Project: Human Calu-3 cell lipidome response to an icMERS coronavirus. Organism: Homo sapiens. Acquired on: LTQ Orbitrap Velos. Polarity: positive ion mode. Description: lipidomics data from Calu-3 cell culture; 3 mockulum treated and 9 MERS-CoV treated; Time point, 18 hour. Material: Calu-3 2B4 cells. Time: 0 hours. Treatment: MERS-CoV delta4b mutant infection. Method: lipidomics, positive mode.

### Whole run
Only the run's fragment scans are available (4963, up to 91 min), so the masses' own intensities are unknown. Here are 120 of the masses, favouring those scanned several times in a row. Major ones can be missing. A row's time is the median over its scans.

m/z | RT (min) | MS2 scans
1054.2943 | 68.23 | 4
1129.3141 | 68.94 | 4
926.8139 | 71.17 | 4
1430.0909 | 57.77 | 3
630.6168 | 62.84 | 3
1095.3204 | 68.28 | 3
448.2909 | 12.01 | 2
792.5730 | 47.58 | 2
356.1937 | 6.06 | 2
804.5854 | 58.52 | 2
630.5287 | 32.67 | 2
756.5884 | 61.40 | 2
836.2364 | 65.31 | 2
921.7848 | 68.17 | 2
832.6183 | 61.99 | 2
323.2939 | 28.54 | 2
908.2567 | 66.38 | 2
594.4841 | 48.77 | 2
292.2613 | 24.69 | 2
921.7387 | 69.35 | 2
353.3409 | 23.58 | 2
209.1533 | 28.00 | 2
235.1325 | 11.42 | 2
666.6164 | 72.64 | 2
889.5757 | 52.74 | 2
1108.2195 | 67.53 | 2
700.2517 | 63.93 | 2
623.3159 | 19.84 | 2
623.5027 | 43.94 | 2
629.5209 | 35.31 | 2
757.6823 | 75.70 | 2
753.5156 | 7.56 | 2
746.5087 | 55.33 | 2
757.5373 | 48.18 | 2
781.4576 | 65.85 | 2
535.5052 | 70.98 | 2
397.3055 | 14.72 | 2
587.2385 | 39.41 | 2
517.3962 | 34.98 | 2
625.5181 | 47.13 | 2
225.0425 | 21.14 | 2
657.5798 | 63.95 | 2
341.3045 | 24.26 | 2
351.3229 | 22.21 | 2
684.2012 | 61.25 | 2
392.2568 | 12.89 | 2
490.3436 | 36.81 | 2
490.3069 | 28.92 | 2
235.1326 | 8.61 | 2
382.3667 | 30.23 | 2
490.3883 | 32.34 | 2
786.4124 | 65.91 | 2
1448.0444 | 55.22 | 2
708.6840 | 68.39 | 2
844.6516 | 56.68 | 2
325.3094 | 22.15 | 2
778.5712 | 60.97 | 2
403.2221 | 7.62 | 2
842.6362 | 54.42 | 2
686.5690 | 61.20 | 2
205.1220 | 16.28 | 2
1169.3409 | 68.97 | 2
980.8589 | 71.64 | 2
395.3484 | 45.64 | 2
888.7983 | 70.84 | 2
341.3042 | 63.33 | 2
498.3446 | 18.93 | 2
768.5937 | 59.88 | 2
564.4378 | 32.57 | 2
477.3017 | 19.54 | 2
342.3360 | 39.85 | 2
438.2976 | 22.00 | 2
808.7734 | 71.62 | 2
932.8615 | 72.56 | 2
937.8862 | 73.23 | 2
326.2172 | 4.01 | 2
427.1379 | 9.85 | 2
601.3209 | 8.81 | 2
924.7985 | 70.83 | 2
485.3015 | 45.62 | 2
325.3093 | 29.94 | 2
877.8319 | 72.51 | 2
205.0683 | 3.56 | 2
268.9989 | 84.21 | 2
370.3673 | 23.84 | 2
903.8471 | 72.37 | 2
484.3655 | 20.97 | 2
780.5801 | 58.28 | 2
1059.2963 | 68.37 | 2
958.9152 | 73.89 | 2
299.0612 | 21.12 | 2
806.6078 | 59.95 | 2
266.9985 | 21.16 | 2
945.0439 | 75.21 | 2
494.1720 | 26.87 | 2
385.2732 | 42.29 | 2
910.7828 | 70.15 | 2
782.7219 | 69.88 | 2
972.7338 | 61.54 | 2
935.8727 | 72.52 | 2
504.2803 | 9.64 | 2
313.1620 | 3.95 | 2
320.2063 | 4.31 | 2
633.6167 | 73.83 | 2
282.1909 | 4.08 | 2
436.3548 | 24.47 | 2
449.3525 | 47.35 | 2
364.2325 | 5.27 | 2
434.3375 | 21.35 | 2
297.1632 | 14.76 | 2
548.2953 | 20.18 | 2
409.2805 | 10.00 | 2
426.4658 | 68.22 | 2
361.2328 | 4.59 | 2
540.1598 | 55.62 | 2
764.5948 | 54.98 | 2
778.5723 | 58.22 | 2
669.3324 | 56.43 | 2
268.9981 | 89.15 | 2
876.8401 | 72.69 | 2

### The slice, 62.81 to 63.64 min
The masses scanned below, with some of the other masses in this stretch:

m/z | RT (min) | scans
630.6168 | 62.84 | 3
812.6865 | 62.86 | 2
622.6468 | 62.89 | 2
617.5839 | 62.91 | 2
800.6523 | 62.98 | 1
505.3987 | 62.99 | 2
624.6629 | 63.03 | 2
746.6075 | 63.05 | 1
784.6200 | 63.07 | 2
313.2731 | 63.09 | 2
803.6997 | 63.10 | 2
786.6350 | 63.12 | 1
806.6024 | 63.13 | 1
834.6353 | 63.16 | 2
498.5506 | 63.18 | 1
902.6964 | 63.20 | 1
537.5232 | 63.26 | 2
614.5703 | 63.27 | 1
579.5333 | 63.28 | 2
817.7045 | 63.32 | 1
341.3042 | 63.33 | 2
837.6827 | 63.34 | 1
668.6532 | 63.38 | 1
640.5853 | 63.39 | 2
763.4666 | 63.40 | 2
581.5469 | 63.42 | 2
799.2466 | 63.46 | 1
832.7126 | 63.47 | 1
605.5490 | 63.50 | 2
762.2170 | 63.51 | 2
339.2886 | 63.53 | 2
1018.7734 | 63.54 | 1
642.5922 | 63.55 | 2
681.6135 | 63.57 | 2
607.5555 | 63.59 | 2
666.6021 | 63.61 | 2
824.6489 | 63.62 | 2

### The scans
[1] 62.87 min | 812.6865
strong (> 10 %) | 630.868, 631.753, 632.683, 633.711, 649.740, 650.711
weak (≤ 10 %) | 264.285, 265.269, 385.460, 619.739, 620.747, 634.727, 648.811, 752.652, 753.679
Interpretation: Ion formula probably C48H95NO6P+. Another ion of the same compound would help confirm this. Much of the strong signal is not assigned to this ion.

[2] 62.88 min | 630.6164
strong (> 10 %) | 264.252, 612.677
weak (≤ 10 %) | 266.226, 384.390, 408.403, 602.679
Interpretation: Ion formula probably C42H80NO2+. A better scan would help confirm this. Much of the strong signal is not assigned to this ion.

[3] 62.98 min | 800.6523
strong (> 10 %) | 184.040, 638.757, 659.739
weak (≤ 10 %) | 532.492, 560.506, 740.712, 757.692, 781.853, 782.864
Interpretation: Ion formula probably C46H91NO7P+.
Peaks: m/z 184.040 C11H6NO2+

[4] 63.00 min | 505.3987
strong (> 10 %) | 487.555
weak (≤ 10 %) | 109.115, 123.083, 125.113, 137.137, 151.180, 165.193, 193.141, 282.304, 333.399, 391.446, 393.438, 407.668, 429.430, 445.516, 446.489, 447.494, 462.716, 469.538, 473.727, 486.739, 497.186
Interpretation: Ion formula probably C30H53N2O4+. A better scan would help confirm this.

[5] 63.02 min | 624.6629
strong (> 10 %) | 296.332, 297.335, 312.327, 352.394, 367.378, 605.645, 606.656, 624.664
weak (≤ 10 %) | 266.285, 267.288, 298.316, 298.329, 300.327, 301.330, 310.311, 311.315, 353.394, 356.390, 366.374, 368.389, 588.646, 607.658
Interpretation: Likely formula C41H85NO2 ([M+H]+, ion C41H86NO2+). Estimated probability 0.71.
Peaks: m/z 624.664 C41H86NO2+ (precursor); m/z 606.656 C41H84NO+ (H2O lost); m/z 588.646 C41H82N+ (2 H2O lost); m/z 368.389 C24H50NO+; m/z 356.390 C23H50NO+; m/z 352.394 C24H50N+; m/z 312.327 C20H42NO+; m/z 310.311 C20H40NO+; m/z 300.327 C19H42NO+; m/z 296.332 C20H42N+; m/z 266.285 C18H36N+

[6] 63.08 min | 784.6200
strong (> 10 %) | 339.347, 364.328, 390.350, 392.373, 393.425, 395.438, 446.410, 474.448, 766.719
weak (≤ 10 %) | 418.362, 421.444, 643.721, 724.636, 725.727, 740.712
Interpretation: Ion formula C45H87NO7P+; adduct and structure open. A better scan would help confirm this.

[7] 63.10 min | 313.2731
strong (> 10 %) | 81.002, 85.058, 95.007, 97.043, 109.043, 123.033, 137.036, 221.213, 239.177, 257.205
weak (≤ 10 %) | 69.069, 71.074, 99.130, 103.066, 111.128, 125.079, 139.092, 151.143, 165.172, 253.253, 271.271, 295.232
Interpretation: Ion formula C19H37O3+; adduct and structure open. A better scan would help confirm this. Much of the strong signal is not assigned to this ion.

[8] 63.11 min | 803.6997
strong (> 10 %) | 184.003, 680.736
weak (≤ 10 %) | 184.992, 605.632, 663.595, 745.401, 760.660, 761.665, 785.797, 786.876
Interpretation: Ion formula C46H96N2O6P+; adduct and structure open. A better scan would help confirm this.

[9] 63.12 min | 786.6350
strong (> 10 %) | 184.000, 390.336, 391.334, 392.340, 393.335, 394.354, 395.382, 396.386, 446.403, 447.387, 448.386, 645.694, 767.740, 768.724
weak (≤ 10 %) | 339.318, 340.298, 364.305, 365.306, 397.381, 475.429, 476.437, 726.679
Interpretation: Ion formula probably C45H89NO7P+.

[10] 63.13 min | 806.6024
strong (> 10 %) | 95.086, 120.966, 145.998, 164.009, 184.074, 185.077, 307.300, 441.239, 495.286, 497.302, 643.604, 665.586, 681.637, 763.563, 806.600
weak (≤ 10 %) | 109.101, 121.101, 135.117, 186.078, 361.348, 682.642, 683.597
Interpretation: Ion formula probably C45H86NNaO7P+. Estimated probability 0.65. Class: Glycerophospholipids.
Peaks: m/z 806.600 C45H86NNaO7P+ (precursor); m/z 763.563 C43H81NaO7P+ (C2H5N lost); m/z 683.597 C43H80NaO4+; m/z 643.604 C43H79O3+; m/z 495.286 C25H45NaO6P+; m/z 361.348 C25H45O+; m/z 307.300 C21H39O+; m/z 164.009 C2H8NNaO4P+; m/z 145.998 C2H6NNaO3P+; m/z 135.117 C10H15+; m/z 121.101 C9H13+; m/z 109.101 C8H13+; m/z 95.086 C7H11+

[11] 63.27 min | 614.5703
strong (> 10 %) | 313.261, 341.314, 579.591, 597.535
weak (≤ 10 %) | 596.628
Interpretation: Ion formula probably C37H76NO5+. A better scan would help confirm this.

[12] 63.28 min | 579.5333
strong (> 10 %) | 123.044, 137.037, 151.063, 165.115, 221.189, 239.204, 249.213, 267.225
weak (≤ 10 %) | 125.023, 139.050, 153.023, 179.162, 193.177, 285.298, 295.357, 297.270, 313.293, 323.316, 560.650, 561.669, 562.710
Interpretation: Ion formula C37H71O4+; adduct and structure open. A better scan would help confirm this.

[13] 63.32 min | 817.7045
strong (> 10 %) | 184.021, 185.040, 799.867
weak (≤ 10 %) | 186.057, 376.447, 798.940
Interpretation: Ion formula probably C47H96N2O6P+. The selected precursor is its M+2 isotope peak.

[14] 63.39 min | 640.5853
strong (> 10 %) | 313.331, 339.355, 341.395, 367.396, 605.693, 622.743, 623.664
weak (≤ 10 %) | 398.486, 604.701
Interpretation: Ion formula probably C39H78NO5+. Much of the strong signal is not assigned to this ion.

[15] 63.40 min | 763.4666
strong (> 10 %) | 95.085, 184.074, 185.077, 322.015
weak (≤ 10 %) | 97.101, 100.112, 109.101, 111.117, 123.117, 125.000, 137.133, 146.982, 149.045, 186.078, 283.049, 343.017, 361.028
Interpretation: Low-mass fragments fit 123.117 C9H15+, 111.117 C8H15+, 109.101 C8H13+, 97.101 C7H13+, 95.085 C7H11+.

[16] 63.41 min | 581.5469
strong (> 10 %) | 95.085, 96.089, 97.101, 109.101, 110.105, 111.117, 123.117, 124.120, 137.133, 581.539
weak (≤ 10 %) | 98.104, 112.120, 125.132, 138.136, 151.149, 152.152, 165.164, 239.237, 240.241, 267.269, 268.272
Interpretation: Formula candidates: C37H73O4+, score 0.18. Low-mass fragments fit 137.133 C10H17+, 123.117 C9H15+, 111.117 C8H15+, 109.101 C8H13+, 97.101 C7H13+, 95.085 C7H11+.

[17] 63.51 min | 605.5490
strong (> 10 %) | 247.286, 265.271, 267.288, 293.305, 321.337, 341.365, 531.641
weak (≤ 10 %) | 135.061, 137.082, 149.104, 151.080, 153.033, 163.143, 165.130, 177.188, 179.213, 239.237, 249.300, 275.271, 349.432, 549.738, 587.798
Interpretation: Ion formula C39H73O4+; adduct and structure open. A better scan would help confirm this.

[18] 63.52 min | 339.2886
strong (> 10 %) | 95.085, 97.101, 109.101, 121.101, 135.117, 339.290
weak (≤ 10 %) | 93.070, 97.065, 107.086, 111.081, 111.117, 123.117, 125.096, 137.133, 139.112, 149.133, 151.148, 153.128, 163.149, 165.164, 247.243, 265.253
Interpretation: Likely formula C21H40O4 ([M+H-H2O]+, ion C21H39O3+). Estimated probability 0.84.
Peaks: m/z 339.290 C21H39O3+ (precursor); m/z 265.253 C18H33O+ (C3H6O2 lost); m/z 247.243 C18H31+ (C3H8O3 lost); m/z 165.164 C12H21+; m/z 163.149 C12H19+; m/z 153.128 C10H17O+; m/z 151.148 C11H19+; m/z 149.133 C11H17+; m/z 139.112 C9H15O+; m/z 137.133 C10H17+; m/z 135.117 C10H15+; m/z 125.096 C8H13O+; m/z 123.117 C9H15+; m/z 121.101 C9H13+; m/z 111.117 C8H15+; m/z 111.081 C7H11O+; m/z 109.101 C8H13+; m/z 107.086 C8H11+; m/z 97.101 C7H13+; m/z 97.065 C6H9O+; m/z 95.085 C7H11+; m/z 93.070 C7H9+

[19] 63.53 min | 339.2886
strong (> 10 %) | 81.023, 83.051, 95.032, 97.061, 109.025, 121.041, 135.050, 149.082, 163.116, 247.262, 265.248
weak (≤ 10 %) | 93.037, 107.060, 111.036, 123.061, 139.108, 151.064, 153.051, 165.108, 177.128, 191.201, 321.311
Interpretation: Ion formula probably C21H39O3+. A better scan would help confirm this. Much of the strong signal is not assigned to this ion.

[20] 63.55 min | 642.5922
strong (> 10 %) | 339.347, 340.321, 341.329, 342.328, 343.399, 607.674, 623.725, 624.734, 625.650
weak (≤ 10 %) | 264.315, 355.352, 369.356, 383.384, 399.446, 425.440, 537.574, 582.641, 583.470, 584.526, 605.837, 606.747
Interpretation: Ion formula probably C39H78NO5+. The selected precursor is its M+2 isotope peak.

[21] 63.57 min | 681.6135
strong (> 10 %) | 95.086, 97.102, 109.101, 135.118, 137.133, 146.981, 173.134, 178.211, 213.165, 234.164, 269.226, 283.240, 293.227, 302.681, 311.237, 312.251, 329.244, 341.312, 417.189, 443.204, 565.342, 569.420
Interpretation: Low-mass fragments fit 137.133 C10H17+, 135.118 C10H15+, 109.101 C8H13+, 97.102 C7H13+, 95.086 C7H11+.

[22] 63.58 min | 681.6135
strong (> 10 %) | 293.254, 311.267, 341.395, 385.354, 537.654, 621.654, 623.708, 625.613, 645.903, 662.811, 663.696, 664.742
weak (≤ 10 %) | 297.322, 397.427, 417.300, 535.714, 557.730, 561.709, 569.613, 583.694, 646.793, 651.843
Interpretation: Ion formula probably C41H81N2O5+. Another ion of the same compound would help confirm this.

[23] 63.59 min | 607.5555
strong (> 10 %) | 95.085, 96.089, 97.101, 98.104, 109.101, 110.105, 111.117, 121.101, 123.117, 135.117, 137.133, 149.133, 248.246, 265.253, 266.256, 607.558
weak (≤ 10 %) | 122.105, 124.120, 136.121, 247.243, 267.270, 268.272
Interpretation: Formula candidates: C41H71N2O+, score 0.20. Low-mass fragments fit 149.133 C11H17+, 137.133 C10H17+, 135.117 C10H15+, 123.117 C9H15+, 121.101 C9H13+, 111.117 C8H15+, 109.101 C8H13+, 97.101 C7H13+, 95.085 C7H11+.

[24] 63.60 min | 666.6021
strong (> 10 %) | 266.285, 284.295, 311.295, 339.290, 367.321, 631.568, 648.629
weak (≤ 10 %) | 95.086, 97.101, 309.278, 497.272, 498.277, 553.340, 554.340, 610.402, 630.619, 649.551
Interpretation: Ion formula C41H80NO5+; adduct and structure open. Estimated probability 0.99. Class: Glycerolipids.
Peaks: m/z 631.568 C41H75O4+ (H2O + NH3 lost); m/z 367.321 C23H43O3+; m/z 339.290 C21H39O3+; m/z 311.295 C20H39O2+; m/z 284.295 C18H38NO+; m/z 266.285 C18H36N+

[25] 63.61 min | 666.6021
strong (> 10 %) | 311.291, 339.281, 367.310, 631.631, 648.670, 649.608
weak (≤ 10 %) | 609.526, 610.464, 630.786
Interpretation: Ion formula probably C41H80NO5+. Much of the strong signal is not assigned to this ion.

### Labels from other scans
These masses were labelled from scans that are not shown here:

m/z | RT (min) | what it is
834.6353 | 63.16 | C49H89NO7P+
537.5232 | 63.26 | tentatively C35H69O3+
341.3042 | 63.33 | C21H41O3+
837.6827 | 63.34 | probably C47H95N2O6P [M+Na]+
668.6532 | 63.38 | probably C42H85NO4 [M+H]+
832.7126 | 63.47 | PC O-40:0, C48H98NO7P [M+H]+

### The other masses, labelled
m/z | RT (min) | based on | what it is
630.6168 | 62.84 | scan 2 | tentatively C42H80NO2+ (the spectrum may be mixed)
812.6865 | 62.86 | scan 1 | tentatively C48H95NO6P+ (the spectrum may be mixed)
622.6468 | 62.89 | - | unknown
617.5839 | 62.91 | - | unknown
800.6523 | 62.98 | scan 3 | tentatively C46H91NO7P+
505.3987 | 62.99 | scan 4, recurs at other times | tentatively C30H53N2O4+ (perhaps background, or a peak's tail)
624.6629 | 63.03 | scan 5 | probably C41H85NO2 [M+H]+
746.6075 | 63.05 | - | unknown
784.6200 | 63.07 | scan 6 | probably C45H87NO7P+
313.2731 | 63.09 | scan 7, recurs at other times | probably C19H37O3+ (the spectrum may be mixed) (perhaps background, or a peak's tail)
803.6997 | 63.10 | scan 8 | probably C46H96N2O6P+
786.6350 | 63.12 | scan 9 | tentatively C45H89NO7P+
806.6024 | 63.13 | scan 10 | tentatively C45H86NNaO7P+
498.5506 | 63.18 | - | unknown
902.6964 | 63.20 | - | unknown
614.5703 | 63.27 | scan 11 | tentatively C37H76NO5+
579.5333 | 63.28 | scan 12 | probably C37H71O4+
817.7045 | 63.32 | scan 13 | perhaps an isotope peak of C47H96N2O6P+
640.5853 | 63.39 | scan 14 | tentatively C39H78NO5+ (the spectrum may be mixed)
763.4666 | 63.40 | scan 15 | unknown
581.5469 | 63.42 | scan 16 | unknown
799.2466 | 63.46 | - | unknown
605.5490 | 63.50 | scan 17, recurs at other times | probably C39H73O4+ (perhaps background, or a peak's tail)
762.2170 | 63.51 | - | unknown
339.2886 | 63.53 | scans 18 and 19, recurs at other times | probably C21H40O4 [M+H-H2O]+ (perhaps background, or a peak's tail)
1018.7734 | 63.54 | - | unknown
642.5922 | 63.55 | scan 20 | perhaps an isotope peak of C39H78NO5+
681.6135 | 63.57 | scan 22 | tentatively C41H81N2O5+
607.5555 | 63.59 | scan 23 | unknown
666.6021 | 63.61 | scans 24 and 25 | C41H80NO5+
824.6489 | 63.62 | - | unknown